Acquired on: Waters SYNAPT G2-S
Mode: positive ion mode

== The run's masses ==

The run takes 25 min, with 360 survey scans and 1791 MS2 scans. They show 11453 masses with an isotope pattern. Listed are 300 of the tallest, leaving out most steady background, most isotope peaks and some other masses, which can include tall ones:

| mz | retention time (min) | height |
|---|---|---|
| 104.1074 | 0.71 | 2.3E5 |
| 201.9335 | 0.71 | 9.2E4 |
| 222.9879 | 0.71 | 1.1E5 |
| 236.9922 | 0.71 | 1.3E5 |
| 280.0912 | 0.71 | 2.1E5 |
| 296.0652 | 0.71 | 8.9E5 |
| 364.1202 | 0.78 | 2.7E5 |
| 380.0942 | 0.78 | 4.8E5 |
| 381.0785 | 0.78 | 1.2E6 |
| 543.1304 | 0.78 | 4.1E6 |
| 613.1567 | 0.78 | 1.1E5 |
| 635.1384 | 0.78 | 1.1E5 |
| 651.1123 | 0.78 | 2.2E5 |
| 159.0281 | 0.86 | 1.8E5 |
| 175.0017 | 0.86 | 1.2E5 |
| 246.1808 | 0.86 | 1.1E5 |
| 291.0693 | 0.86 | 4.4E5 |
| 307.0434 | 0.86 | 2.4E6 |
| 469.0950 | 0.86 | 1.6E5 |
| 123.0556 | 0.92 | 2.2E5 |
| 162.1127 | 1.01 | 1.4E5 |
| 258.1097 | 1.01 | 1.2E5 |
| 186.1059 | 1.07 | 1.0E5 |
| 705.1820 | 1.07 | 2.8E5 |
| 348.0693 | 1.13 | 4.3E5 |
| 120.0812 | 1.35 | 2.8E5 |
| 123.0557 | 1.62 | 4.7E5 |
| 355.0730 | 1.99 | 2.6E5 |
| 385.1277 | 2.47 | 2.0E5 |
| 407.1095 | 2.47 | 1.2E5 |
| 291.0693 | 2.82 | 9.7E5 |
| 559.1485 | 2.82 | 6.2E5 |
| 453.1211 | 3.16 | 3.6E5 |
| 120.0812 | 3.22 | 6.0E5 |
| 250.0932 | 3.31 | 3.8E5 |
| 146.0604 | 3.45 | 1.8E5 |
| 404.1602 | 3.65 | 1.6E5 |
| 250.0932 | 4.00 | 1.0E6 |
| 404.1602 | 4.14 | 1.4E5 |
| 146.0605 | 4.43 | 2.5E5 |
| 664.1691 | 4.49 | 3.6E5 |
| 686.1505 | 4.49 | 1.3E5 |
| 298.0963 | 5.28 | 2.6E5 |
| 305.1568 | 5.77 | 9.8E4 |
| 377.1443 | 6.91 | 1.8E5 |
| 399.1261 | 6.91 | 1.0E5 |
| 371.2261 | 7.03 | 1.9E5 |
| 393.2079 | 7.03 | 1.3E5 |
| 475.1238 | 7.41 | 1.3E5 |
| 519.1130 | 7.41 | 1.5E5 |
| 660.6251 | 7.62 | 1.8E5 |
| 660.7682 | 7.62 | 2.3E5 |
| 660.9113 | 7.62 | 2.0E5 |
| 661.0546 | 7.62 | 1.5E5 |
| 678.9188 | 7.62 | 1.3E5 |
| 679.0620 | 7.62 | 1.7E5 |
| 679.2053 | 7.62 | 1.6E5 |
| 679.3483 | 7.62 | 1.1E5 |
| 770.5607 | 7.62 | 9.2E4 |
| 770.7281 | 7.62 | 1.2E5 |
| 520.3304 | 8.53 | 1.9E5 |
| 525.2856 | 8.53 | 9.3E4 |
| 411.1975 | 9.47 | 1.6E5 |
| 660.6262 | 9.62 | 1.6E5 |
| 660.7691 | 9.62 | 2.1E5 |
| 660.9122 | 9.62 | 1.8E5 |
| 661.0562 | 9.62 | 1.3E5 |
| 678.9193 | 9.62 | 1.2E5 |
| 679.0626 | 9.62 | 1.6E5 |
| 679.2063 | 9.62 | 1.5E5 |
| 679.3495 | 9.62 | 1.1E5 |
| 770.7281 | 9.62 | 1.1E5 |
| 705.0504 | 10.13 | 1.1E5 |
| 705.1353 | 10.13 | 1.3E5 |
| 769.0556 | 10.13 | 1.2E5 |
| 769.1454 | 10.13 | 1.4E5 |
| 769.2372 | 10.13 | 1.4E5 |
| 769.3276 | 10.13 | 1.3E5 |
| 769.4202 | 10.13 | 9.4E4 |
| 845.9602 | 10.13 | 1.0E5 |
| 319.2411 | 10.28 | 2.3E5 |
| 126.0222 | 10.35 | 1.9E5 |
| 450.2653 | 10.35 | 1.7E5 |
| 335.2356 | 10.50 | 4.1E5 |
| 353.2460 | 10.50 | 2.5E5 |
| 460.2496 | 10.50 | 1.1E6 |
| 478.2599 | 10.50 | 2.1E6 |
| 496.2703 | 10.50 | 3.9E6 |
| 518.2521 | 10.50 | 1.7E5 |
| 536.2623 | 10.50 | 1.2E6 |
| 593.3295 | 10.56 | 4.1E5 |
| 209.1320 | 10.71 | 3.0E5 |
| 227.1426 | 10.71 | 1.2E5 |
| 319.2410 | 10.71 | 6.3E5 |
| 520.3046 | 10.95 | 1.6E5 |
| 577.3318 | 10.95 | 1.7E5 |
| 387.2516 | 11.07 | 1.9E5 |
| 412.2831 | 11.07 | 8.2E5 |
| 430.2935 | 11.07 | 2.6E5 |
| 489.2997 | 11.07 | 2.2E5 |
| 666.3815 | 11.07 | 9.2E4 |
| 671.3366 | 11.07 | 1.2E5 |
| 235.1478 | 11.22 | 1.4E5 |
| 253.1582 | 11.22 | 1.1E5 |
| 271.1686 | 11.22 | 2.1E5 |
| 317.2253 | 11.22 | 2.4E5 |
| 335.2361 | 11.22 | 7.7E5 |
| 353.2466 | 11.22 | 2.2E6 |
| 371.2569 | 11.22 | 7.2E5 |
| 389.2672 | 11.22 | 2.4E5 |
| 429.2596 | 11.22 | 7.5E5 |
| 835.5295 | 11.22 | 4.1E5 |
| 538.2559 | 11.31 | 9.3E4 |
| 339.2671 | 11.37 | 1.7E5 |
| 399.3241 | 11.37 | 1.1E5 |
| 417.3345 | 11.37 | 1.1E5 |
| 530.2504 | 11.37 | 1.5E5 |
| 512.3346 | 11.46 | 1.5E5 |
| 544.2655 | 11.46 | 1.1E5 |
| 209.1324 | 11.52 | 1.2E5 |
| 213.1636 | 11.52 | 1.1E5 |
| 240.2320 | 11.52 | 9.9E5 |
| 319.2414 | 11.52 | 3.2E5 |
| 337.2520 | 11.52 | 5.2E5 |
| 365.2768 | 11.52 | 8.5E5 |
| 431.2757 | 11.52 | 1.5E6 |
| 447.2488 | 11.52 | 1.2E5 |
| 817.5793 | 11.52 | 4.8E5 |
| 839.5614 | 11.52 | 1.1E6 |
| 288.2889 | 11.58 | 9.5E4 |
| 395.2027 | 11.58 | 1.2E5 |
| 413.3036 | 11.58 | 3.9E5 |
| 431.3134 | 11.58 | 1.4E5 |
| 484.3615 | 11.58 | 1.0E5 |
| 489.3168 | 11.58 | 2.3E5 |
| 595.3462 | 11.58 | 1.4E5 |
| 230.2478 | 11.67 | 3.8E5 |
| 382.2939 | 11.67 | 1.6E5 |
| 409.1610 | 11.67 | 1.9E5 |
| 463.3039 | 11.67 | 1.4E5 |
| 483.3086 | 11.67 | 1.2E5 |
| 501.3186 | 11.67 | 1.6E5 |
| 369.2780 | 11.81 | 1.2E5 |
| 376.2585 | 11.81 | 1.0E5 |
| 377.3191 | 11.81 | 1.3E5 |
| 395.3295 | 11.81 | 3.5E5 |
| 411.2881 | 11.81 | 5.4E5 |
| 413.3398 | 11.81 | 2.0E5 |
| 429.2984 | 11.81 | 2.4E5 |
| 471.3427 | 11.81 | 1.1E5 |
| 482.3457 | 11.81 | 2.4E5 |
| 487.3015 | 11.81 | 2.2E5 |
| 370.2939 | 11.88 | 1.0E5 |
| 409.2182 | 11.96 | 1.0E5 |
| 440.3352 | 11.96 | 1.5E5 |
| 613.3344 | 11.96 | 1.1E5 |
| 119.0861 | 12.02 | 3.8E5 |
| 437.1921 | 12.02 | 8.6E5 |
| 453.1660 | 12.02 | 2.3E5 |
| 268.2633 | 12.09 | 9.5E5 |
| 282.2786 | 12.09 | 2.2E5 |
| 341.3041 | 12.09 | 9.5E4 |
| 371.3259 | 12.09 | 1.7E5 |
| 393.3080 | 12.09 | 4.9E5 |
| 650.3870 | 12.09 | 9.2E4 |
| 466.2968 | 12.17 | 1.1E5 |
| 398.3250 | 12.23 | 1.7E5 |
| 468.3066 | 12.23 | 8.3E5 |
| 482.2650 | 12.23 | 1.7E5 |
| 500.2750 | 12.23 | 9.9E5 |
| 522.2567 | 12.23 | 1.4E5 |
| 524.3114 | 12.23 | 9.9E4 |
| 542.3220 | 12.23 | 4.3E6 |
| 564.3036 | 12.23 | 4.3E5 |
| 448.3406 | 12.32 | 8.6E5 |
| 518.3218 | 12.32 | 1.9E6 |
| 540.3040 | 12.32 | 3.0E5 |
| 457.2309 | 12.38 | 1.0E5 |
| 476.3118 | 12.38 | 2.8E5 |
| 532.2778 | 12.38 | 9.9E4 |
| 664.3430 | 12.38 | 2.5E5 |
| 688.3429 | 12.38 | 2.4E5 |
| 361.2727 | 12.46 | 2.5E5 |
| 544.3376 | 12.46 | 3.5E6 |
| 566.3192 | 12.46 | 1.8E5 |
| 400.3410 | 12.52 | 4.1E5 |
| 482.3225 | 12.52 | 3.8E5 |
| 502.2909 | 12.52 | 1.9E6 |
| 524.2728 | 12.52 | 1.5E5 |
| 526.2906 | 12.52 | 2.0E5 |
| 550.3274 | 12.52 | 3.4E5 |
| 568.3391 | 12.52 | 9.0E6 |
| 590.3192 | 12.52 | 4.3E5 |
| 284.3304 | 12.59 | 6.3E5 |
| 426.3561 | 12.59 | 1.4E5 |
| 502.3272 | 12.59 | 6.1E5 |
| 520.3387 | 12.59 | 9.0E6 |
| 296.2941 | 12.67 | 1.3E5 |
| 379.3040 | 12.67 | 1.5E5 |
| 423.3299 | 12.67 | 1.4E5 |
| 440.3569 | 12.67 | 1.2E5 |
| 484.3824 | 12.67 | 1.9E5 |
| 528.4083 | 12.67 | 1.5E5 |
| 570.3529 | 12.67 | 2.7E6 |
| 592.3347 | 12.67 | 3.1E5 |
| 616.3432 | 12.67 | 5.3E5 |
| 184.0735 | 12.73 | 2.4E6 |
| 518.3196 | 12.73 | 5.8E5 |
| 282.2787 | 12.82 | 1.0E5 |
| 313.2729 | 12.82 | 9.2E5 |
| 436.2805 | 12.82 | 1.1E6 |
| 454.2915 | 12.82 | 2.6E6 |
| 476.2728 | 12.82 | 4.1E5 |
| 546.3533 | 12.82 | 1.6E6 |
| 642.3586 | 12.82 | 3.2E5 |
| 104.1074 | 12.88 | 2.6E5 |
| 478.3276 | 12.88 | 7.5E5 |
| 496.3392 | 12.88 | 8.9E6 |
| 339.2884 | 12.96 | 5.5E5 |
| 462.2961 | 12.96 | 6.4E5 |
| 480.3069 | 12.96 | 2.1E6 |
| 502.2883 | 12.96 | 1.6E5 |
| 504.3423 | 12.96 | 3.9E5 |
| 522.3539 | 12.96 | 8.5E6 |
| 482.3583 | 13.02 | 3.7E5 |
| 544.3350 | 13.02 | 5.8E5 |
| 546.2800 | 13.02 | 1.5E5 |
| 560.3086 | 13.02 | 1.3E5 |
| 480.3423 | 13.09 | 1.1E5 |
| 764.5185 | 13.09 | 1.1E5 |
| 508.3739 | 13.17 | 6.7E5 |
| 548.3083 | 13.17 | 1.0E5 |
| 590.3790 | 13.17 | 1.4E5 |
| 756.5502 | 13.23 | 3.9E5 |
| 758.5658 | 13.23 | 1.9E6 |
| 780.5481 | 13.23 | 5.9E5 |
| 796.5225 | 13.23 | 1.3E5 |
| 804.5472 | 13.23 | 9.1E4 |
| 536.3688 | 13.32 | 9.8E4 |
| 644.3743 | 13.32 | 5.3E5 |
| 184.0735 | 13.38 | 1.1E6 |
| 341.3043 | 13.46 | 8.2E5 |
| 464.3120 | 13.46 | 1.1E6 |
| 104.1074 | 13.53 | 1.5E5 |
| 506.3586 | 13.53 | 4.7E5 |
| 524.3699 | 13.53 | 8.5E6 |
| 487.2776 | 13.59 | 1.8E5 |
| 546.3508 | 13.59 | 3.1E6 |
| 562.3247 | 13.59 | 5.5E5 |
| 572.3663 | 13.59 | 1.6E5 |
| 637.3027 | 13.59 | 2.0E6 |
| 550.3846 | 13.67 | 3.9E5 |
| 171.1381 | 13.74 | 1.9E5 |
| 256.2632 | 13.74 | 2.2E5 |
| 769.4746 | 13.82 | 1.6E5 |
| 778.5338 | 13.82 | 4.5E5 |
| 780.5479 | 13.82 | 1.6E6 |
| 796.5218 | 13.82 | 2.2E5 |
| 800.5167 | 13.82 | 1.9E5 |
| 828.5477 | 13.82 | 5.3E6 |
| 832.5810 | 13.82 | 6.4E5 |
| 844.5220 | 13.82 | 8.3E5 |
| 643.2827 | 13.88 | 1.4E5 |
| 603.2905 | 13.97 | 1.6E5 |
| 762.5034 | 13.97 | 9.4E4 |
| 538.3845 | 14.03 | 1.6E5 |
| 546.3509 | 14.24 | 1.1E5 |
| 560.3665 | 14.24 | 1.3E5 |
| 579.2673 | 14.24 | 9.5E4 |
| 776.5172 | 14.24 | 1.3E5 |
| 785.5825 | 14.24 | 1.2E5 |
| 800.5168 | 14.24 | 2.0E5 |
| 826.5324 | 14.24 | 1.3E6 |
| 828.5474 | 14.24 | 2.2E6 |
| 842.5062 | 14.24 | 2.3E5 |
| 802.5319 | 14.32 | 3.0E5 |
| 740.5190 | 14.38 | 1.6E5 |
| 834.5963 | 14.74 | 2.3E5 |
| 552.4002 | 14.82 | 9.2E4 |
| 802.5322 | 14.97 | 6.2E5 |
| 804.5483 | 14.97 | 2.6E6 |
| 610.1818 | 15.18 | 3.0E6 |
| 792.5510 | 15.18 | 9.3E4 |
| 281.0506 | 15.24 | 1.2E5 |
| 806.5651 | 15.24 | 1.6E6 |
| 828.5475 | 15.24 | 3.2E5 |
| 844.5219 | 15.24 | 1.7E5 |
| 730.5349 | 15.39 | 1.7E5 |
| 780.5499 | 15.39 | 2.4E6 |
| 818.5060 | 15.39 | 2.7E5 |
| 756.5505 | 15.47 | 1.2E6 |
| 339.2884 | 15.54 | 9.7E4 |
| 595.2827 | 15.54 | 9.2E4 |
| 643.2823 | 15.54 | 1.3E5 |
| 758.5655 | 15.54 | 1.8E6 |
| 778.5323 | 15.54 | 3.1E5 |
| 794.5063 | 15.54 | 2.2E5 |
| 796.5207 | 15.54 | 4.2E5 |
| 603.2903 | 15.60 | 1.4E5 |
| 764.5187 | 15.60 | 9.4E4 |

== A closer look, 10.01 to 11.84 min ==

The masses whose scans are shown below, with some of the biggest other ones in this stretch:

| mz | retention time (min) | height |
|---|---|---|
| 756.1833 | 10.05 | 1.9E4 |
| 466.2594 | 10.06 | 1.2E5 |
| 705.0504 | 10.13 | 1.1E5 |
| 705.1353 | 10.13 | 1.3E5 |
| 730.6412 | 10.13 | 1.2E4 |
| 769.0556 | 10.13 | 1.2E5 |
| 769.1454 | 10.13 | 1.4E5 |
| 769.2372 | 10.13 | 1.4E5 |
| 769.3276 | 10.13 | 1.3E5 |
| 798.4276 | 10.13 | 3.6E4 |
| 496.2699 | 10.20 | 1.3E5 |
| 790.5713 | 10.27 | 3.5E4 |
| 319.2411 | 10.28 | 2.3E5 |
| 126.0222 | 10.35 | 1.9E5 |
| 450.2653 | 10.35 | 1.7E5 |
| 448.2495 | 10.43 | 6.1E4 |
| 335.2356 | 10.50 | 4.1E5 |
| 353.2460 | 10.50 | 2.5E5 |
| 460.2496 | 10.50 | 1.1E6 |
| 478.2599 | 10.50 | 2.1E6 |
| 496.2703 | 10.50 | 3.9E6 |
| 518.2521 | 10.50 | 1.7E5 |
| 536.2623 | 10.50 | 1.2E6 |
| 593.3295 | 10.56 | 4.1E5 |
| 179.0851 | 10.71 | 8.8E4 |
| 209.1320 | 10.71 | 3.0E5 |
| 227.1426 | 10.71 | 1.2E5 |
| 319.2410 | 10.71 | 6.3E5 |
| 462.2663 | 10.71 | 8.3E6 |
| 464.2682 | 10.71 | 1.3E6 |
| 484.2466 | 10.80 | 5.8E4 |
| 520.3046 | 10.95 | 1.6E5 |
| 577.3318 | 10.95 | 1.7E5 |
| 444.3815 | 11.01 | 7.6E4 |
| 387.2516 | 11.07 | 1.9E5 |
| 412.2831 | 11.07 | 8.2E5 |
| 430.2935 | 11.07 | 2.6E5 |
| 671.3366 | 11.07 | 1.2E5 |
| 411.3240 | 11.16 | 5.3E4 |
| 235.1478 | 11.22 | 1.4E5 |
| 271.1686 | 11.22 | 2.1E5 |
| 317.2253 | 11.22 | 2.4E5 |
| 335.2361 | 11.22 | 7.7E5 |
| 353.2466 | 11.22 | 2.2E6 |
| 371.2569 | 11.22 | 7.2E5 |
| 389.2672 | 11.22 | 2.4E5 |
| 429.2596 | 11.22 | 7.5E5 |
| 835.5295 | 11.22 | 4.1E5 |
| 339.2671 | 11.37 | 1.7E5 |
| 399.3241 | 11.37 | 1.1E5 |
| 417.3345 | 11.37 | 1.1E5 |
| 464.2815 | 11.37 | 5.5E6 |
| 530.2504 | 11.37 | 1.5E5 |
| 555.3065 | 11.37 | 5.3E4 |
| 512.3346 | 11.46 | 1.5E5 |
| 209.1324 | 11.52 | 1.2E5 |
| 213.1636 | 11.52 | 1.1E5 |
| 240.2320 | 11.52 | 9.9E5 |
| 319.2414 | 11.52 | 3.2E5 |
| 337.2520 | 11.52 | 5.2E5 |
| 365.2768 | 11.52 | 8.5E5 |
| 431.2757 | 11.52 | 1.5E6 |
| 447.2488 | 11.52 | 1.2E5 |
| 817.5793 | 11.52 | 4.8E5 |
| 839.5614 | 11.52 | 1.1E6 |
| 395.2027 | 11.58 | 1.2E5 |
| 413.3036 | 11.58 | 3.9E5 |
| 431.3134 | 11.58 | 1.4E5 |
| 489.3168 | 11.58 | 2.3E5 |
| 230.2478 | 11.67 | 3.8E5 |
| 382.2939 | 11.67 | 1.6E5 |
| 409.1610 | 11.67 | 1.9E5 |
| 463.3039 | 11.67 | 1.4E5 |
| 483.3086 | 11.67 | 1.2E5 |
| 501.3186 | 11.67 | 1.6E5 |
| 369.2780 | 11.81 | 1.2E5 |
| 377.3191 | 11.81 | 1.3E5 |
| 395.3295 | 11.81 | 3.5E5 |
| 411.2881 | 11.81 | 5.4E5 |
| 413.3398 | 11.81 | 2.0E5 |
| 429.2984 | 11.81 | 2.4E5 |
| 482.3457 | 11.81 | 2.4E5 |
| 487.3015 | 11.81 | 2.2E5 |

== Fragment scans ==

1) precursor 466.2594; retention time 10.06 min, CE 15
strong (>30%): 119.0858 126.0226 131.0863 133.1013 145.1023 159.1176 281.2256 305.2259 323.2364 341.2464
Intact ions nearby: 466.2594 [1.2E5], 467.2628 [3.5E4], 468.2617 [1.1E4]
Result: Composition C25H40NO5S+; not identified further. Confidence 0.99. Likely class: Steroids and steroid derivatives.
Annotated peaks: 119.0858: C9H11+; 126.0226: C2H8NO3S+; 131.0863: C10H11+; 133.1013: C10H13+; 145.1023: C11H13+; 159.1176: C12H15+; 281.2256: C21H29+; 305.2259: C23H29+; 323.2364: C23H31O+

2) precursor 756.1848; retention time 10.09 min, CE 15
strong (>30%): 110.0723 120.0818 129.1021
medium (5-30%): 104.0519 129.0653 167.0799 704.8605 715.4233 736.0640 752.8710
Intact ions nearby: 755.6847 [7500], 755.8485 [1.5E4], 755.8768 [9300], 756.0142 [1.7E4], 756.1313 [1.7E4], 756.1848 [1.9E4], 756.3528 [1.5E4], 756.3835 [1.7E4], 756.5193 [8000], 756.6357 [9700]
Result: Fragments with one fitting formula: 129.0653 C5H9N2O2+, 120.0818 C8H10N+. The spectrum may be mixed.

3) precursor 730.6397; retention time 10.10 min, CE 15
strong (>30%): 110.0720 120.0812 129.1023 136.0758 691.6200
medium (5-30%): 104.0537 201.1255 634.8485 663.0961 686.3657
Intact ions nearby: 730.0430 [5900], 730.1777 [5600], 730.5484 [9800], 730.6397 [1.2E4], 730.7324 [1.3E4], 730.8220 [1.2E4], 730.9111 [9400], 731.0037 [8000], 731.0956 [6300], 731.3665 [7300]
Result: Fragments with one fitting formula: 120.0812 C8H10N+. The spectrum may be mixed.

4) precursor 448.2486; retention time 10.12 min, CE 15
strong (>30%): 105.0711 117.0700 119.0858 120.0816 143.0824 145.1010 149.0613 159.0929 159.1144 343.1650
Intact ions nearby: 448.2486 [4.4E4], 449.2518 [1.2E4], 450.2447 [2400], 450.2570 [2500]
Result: Ion formula probably C25H38NO4S+. A better scan would help confirm this.

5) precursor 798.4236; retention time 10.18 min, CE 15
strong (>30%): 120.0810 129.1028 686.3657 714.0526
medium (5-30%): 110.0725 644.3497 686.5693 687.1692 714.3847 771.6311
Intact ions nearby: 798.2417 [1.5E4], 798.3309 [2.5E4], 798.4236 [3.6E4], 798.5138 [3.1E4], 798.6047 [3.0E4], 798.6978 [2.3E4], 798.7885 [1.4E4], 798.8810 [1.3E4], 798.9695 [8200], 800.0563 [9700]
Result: Fragments with one fitting formula: 129.1028 C6H13N2O+, 120.0810 C8H10N+. The spectrum may be mixed.

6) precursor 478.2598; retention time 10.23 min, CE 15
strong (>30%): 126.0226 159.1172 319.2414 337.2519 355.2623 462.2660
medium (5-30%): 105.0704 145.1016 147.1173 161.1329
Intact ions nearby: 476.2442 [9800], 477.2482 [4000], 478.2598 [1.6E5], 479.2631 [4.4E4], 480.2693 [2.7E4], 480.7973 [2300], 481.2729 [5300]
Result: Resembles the [M+H-2H2O]+ spectrum of taurohyocholic acid (CC(CCC(=O)NCCS(=O)(=O)O)C1CCC2C3C(O)C(O)C4CC(O)CCC4(C)C3CCC12C, m/z 480.2778); the precursor differs by -H2. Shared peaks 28, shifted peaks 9. Ion formula C26H40NO5S+. The link is tentative.
Annotated peaks: 105.0704: C8H9+; 126.0226: C2H8NO3S+; 145.1016: C11H13+; 147.1173: C11H15+; 159.1172: C12H15+; 161.1329: C12H17+; 319.2414: C24H31+; 337.2519: C24H33O+; 355.2623: C24H35O2+

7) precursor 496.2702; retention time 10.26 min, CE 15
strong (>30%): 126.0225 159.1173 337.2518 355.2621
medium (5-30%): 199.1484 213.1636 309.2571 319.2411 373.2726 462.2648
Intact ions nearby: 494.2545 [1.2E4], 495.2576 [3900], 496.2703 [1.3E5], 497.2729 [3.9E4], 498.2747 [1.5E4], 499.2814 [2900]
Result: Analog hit: taurohyocholic acid | CC(CCC(=O)NCCS(=O)(=O)O)C1CCC2C3C(O)C(O)C4CC(O)CCC4(C)C3CCC12C | [M+H-H2O]+ | delta -2.0157 | -H2. (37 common, 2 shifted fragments) Ion formula C26H42NO6S+. Treat the relationship as a lead only.
Annotated peaks: 126.0225: C2H8NO3S+; 159.1173: C12H15+; 199.1484: C15H19+; 213.1636: C16H21+; 309.2571: C23H33+; 319.2411: C24H31+; 337.2518: C24H33O+; 355.2621: C24H35O2+

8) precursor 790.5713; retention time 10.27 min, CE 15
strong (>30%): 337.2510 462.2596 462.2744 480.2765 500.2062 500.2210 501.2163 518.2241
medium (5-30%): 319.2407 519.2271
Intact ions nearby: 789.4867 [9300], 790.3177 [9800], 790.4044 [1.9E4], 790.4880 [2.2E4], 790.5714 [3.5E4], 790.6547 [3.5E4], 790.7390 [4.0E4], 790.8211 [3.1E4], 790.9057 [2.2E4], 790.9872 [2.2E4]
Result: Not annotated. The spectrum may be mixed.

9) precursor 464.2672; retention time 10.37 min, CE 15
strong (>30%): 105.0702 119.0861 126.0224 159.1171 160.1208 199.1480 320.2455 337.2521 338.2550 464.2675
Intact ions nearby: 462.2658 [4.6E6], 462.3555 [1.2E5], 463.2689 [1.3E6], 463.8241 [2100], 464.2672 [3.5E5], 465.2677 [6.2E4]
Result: Fragments with one fitting formula: 159.1171 C12H15+, 119.0861 C9H11+, 105.0702 C8H9+.

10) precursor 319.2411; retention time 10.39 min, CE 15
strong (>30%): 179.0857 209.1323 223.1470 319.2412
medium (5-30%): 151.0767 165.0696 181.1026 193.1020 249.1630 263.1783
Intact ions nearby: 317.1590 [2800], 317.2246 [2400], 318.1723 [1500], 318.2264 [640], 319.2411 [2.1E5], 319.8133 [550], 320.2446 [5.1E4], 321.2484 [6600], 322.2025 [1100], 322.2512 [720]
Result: Elutes with scan 7, whose fragments include this mass, so it may be a piece formed before the scan. Without that clue: Ion formula probably C24H31+. Another ion of the same compound would help confirm this. Confidence 0.74.
Annotated peaks: 165.0696: C13H9+; 179.0857: C14H11+; 181.1026: C14H13+; 193.1020: C15H13+; 209.1323: C16H17+; 319.2412: precursor

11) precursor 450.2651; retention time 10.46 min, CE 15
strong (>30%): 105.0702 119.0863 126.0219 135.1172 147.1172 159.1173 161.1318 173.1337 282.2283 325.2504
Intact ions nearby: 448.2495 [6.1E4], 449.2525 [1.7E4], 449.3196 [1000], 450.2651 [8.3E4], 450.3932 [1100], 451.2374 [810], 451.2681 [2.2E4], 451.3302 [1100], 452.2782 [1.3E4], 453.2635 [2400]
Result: Likely CC(CC(=O)NCCS(=O)(=O)O)C1CCC2C3C(O)CC4CC(O)CCC4(C)C3CCC12C or a close isomer (C25H43NO6S, [M+H-2H2O]+). Confidence 0.75.
Annotated peaks: 105.0702: C8H9+; 119.0863: C9H11+; 126.0219: C2H8NO3S+; 135.1172: C10H15+; 147.1172: C11H15+; 159.1173: C12H15+; 173.1337: C13H17+

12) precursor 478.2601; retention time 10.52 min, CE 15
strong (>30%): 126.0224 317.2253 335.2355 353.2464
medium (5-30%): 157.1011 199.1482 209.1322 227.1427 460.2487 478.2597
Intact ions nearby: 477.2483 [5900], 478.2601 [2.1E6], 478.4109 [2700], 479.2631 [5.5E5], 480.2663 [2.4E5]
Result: Ion C26H40NO5S+, likely [M+H-2H2O]+ of C26H43NO7S; structure open. Confidence 0.94.
Annotated peaks: 126.0224: C2H8NO3S+; 157.1011: C12H13+; 199.1482: C15H19+; 209.1322: C16H17+; 227.1427: C16H19O+; 353.2464: C24H33O2+; 478.2597: precursor

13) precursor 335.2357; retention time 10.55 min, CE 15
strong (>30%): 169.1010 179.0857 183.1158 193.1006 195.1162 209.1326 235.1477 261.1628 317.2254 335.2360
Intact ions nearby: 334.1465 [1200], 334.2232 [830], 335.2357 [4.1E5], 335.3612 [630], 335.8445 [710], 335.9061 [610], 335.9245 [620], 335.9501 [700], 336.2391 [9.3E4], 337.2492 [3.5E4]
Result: Ion formula probably C24H31O+. May be an in-source fragment. Confidence 0.65.
Annotated peaks: 169.1010: C13H13+; 179.0857: C14H11+; 193.1006: C15H13+; 209.1326: C16H17+; 235.1477: C18H19+; 317.2254: C24H29+; 335.2360: precursor

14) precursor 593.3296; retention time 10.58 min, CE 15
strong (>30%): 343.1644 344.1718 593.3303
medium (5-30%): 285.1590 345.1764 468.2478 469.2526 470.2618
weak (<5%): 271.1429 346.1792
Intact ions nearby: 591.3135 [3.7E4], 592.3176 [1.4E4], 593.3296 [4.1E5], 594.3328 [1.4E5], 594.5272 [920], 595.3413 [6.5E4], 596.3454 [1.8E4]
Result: Ion C33H45N4O6+, likely [M+H]+ of C33H44N4O6; structure open.

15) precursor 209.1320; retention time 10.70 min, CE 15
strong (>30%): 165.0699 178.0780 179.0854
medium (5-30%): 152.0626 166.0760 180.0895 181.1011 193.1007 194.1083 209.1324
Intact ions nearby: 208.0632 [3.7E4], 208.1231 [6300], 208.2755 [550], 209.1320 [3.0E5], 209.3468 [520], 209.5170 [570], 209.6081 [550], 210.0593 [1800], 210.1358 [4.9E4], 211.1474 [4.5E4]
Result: Ion formula probably C16H17+. Another ion of the same compound would help confirm this. Confidence 0.73.
Annotated peaks: 152.0626: C12H8+•; 165.0699: C13H9+; 179.0854: C14H11+; 181.1011: C14H13+; 193.1007: C15H13+; 209.1324: precursor

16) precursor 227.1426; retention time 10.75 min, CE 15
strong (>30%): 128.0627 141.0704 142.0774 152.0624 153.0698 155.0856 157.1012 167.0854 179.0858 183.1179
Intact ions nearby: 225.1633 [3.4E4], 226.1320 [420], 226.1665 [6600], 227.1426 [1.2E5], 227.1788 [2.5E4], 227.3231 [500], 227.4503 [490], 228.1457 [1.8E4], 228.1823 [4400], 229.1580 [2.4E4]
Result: Ion formula probably C16H19O+. Confidence 0.75.
Annotated peaks: 128.0627: C10H8+•; 141.0704: C11H9+; 142.0774: C11H10+•; 152.0624: C12H8+•; 153.0698: C12H9+; 155.0856: C12H11+; 157.1012: C12H13+; 167.0854: C13H11+; 179.0858: C14H11+; 183.1179: C14H15+

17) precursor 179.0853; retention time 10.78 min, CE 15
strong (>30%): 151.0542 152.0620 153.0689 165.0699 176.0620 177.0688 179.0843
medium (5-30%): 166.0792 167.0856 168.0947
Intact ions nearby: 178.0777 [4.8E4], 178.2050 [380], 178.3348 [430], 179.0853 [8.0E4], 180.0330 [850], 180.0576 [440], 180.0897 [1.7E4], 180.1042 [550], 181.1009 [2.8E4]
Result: Comes out with scan 15, which has this ion among its fragments, so it may be a piece broken off in the ion source. Without that clue: Ion formula probably C14H11+. Confidence 0.89.
Annotated peaks: 151.0542: C12H7+; 152.0620: C12H8+•; 165.0699: C13H9+; 179.0843: precursor

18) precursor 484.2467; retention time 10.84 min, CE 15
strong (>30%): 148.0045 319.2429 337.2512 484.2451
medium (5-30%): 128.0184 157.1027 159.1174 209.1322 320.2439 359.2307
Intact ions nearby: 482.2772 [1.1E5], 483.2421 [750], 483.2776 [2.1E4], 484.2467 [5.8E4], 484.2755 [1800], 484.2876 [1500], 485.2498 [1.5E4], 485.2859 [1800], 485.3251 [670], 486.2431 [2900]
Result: Fragments with one fitting formula: 159.1174 C12H15+.

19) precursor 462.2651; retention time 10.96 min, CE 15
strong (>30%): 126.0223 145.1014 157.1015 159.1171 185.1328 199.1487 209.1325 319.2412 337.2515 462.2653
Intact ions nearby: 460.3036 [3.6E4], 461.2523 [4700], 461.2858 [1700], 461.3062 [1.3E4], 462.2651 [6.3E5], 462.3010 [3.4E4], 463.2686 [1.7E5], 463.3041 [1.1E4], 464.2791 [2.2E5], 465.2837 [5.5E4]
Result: Fragments with one fitting formula: 159.1171 C12H15+, 157.1015 C12H13+, 145.1014 C11H13+.

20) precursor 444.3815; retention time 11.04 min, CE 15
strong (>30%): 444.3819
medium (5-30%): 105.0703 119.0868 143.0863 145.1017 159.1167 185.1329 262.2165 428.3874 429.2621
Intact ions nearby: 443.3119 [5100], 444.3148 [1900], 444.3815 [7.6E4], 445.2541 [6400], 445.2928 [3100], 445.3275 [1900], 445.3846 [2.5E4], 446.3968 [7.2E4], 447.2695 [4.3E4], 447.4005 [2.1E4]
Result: Ion formula probably C29H50NO2+. Confidence 0.54.
Annotated peaks: 105.0703: C8H9+; 119.0868: C9H11+; 143.0863: C11H11+; 145.1017: C11H13+; 159.1167: C12H15+; 185.1329: C14H17+; 262.2165: C17H28NO+; 444.3819: precursor

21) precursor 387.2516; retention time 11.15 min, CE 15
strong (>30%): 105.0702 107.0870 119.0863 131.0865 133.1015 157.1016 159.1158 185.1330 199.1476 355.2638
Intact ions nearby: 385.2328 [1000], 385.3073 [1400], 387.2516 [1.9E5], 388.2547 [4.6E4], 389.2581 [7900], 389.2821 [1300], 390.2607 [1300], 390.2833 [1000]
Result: Composition C24H35O4+; not identified further. A better scan would help confirm this.

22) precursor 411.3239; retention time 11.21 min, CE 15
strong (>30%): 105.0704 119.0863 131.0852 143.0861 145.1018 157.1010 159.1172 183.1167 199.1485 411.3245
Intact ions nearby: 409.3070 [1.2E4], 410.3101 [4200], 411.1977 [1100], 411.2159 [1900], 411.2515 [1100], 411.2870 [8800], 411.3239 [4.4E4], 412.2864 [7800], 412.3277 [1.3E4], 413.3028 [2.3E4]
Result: Composition C28H43O2+; not identified further. Confidence 0.99.
Annotated peaks: 105.0704: C8H9+; 119.0863: C9H11+; 131.0852: C10H11+; 143.0861: C11H11+; 145.1018: C11H13+; 157.1010: C12H13+; 159.1172: C12H15+; 183.1167: C14H15+; 199.1485: C15H19+; 411.3245: precursor

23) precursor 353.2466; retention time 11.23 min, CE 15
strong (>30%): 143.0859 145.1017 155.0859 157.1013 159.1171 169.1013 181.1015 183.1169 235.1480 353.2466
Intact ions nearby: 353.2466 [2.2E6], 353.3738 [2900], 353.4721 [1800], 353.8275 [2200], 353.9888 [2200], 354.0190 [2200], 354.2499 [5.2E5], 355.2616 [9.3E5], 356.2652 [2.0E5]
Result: Composition C24H33O2+; not identified further. Confidence 0.99.
Annotated peaks: 143.0859: C11H11+; 145.1017: C11H13+; 155.0859: C12H11+; 157.1013: C12H13+; 159.1171: C12H15+; 169.1013: C13H13+; 181.1015: C14H13+; 183.1169: C14H15+; 235.1480: C18H19+; 353.2466: precursor

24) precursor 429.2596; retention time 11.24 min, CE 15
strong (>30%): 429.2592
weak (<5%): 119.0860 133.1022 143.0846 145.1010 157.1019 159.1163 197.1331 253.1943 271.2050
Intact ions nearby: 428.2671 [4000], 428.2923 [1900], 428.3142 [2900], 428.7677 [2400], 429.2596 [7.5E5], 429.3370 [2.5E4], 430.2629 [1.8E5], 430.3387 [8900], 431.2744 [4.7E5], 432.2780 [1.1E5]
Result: Fragments with one fitting formula: 157.1019 C12H13+, 145.1010 C11H13+, 133.1022 C10H13+, 119.0860 C9H11+.

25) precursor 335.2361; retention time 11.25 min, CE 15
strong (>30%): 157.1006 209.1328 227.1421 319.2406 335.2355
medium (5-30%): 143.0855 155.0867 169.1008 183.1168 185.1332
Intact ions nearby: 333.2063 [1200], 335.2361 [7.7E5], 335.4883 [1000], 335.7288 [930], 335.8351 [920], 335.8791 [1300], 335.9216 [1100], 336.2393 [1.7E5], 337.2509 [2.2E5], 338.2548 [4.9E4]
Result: Appears at about the same time as scan 23, and the two masses fit one molecule, C24H32O2, as [M+H]+ there and [M+H-H2O]+ here. So this ion is probably C24H31O+.
Annotated peaks: 143.0855: C11H11+; 155.0867: C12H11+; 157.1006: C12H13+; 169.1008: C13H13+; 183.1168: C14H15+; 185.1332: C14H17+; 209.1328: C16H17+; 335.2355: precursor

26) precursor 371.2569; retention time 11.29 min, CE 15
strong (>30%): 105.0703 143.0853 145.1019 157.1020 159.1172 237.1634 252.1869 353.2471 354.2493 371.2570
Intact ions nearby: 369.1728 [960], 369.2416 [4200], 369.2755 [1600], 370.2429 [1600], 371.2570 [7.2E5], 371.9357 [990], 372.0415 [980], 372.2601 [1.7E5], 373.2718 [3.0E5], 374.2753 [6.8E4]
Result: Level 3: related to the [M+H-H2O]+ ion of a known compound, CC(C=CC(=O)O)C1CCC2C3C(O)CC4CC(O)CCC4(C)C3CCC12C, with -H2 (-2.0157 Da). (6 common, 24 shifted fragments) Ion formula C24H35O3+. The scaffold is a hypothesis.
Annotated peaks: 105.0703: C8H9+; 143.0853: C11H11+; 145.1019: C11H13+; 157.1020: C12H13+; 159.1172: C12H15+; 237.1634: C18H21+; 252.1869: C19H24+•; 353.2471: C24H33O2+; 371.2570: precursor

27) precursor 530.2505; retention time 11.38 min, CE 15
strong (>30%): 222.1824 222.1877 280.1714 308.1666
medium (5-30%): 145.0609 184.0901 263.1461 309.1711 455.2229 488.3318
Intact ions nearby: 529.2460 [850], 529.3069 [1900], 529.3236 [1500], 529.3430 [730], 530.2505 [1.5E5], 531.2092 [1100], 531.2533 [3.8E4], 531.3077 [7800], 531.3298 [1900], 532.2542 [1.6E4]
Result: Precursor loses C2H5NO2 to 455.2229. Fragments with one fitting formula: 145.0609 C5H9N2O3+.

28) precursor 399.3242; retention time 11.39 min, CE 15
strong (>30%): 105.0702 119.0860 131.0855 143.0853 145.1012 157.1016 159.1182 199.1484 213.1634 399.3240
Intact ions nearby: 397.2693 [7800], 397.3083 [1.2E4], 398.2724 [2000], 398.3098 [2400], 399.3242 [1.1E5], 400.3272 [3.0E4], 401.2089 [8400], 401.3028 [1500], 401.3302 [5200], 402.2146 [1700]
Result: Fragments with one fitting formula: 157.1016 C12H13+, 145.1012 C11H13+, 143.0853 C11H11+, 131.0855 C10H11+, 119.0860 C9H11+, 105.0702 C8H9+.

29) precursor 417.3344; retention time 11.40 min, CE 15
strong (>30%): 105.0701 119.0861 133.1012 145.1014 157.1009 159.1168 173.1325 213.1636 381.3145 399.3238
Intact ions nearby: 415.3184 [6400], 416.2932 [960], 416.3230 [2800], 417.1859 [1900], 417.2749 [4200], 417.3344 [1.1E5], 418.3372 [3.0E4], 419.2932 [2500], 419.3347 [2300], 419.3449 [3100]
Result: Ion C27H45O3+, likely [M+H-2H2O]+ of C27H48O5; structure open. Confidence 0.84. Likely class: Steroids and steroid derivatives.
Annotated peaks: 105.0701: C8H9+; 119.0861: C9H11+; 133.1012: C10H13+; 145.1014: C11H13+; 157.1009: C12H13+; 159.1168: C12H15+; 173.1325: C13H17+; 213.1636: C16H21+; 381.3145: C27H41O+
Chance of each structure for C27H48O5 [M+H-2H2O]+: CC(CO)CC(O)CC(C)C1CCC2C3C(O)CC4CC(O)CCC4(C)C3CC(O)C12C 6%; Latimerol, CC(CCCC(CO)CO)C1CCC2C3C(O)CC4CC(O)CCC4(C)C3CC(O)C12C 5%; 5beta-Bufol, CC(CCCC(C)(O)CO)C1CCC2C3C(O)CC4CC(O)CCC4(C)C3CC(O)C12C 4%; not listed 85%

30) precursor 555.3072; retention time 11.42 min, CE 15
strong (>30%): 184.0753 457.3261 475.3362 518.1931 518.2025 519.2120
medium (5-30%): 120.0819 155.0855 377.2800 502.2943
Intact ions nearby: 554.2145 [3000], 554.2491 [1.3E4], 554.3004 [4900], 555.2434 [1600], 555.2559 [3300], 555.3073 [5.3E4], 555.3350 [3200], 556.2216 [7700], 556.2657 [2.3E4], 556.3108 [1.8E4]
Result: Fragments with one fitting formula: 155.0855 C12H11+, 120.0819 C8H10N+.

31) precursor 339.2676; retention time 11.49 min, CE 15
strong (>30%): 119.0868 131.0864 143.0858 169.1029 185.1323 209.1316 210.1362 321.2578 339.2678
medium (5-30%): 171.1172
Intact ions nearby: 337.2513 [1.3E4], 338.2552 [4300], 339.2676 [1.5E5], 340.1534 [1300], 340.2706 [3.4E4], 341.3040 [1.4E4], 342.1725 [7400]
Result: Ion formula probably C24H35O+. A better scan would help confirm this. Confidence 0.78.
Annotated peaks: 119.0868: C9H11+; 131.0864: C10H11+; 143.0858: C11H11+; 171.1172: C13H15+; 185.1323: C14H17+; 321.2578: C24H33+; 339.2678: precursor

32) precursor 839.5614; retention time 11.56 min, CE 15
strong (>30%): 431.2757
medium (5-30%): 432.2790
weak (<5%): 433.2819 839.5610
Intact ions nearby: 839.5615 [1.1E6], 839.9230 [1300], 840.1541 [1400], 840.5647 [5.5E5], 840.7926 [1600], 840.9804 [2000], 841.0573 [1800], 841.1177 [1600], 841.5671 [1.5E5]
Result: Composition C48H80NaO10+; not identified further. Confidence 1.00.

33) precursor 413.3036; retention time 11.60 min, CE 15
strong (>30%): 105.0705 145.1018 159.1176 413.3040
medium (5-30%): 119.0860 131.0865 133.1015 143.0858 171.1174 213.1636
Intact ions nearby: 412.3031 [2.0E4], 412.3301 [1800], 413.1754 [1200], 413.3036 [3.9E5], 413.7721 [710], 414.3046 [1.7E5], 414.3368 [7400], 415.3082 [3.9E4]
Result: Composition C27H41O3+; not identified further. Confidence 1.00. Likely class: Steroids and steroid derivatives.
Annotated peaks: 105.0705: C8H9+; 119.0860: C9H11+; 131.0865: C10H11+; 133.1015: C10H13+; 143.0858: C11H11+; 145.1018: C11H13+; 159.1176: C12H15+; 171.1174: C13H15+; 213.1636: C16H21+; 413.3040: precursor

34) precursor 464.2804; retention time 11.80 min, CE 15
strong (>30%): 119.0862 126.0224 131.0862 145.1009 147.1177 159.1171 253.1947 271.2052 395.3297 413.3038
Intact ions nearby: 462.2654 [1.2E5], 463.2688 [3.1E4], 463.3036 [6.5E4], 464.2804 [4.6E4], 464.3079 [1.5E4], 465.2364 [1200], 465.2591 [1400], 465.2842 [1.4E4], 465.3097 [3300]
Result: Fragments with one fitting formula: 159.1171 C12H15+, 147.1177 C11H15+, 145.1009 C11H13+, 131.0862 C10H11+, 119.0862 C9H11+.

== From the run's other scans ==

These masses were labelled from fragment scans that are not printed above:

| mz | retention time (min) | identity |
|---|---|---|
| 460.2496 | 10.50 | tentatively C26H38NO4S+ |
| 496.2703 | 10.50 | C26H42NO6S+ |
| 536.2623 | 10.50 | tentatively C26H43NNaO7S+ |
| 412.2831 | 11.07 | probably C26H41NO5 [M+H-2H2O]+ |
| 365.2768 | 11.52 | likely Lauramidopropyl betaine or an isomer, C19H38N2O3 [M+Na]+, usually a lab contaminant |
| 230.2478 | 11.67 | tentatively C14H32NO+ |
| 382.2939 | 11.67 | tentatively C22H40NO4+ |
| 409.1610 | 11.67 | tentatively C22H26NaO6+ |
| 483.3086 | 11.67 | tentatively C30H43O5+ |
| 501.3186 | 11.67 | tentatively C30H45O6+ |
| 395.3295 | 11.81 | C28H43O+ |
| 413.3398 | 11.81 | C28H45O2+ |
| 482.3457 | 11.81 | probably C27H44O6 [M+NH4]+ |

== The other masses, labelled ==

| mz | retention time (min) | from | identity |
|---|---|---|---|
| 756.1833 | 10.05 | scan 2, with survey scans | probably an isotope peak of 755.8479 |
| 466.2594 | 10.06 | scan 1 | C25H40NO5S+ |
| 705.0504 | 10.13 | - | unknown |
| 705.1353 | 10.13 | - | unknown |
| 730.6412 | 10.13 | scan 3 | unknown |
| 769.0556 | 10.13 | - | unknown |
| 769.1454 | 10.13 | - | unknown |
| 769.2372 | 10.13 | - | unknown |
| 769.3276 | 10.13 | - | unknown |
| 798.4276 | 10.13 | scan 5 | unknown |
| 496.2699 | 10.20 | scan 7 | C26H42NO6S+ |
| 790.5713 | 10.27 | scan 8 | unknown |
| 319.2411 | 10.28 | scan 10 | tentatively C24H31+ |
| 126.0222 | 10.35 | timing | probably an in-source fragment of the molecule that gives 450.2653 (C25H43NO6S) |
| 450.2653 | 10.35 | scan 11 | likely CC(CC(=O)NCCS(=O)(=O)O)C1CCC2C3C(O)CC4CC(O)CCC4(C)C3CCC12C or an isomer, C25H43NO6S [M+H-2H2O]+ |
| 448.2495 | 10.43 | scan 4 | tentatively C25H38NO4S+ |
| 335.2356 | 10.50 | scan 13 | tentatively C24H31O+ |
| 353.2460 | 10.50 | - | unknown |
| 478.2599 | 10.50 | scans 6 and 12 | probably C26H43NO7S [M+H-2H2O]+ |
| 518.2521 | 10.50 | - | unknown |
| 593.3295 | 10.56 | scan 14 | probably C33H44N4O6 [M+H]+ |
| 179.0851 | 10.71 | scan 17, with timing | C14H11+, probably an in-source fragment of the molecule that gives 227.1426 (tentatively C16H19O+) |
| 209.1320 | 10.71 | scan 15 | tentatively C16H17+ |
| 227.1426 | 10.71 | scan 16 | tentatively C16H19O+ |
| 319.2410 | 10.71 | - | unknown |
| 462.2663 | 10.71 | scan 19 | unknown |
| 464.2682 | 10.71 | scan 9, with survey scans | probably an isotope peak of 462.2663 |
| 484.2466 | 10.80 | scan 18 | unknown |
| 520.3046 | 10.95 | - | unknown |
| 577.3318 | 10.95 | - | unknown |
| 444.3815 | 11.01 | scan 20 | tentatively C29H50NO2+ |
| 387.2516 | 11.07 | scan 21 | probably C24H35O4+ |
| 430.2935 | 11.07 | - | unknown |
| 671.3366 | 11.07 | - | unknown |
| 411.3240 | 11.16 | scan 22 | C28H43O2+ |
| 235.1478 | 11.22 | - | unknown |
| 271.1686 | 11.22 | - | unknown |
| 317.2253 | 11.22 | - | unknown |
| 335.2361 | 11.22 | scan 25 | C24H31O+ |
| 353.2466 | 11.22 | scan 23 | C24H33O2+ |
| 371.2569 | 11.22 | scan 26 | C24H35O3+ |
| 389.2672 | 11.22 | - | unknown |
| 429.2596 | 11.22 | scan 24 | unknown |
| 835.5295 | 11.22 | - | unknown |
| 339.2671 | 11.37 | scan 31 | tentatively C24H35O+ |
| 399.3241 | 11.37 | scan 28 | unknown |
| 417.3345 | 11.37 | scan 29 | probably C27H48O5 [M+H-2H2O]+ |
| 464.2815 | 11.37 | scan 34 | unknown |
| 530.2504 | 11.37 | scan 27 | unknown |
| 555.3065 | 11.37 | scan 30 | unknown |
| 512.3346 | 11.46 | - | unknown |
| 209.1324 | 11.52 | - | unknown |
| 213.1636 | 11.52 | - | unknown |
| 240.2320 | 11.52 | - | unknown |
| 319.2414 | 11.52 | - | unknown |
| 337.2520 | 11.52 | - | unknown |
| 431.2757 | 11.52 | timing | probably an in-source fragment of the molecule that gives 839.5614 (C48H80NaO10+) |
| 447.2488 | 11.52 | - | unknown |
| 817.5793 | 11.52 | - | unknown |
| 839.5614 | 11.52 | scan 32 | C48H80NaO10+ |
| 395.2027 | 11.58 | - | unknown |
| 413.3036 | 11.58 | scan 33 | C27H41O3+ |
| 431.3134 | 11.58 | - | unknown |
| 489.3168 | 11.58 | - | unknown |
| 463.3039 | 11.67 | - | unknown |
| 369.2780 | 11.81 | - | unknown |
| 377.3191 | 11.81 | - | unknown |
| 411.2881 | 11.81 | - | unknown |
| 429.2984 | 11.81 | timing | probably [M+H-2H2O]+ of the molecule that gives 482.3457 (C27H44O6) |
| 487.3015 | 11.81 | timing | probably [M+Na]+ of the molecule that gives 482.3457 (C27H44O6) |

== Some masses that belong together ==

- At 10.35 min, 2 masses probably come from one molecule, likely CC(CC(=O)NCCS(=O)(=O)O)C1CCC2C3C(O)CC4CC(O)CCC4(C)C3CCC12C or an isomer (C25H43NO6S): 450.2653 [M+H-2H2O]+ and 126.0222 fragment.
- At 11.81 min, 3 masses probably come from one molecule, C27H44O6: 482.3457 [M+NH4]+, 487.3015 [M+Na]+ and 429.2984 [M+H-2H2O]+.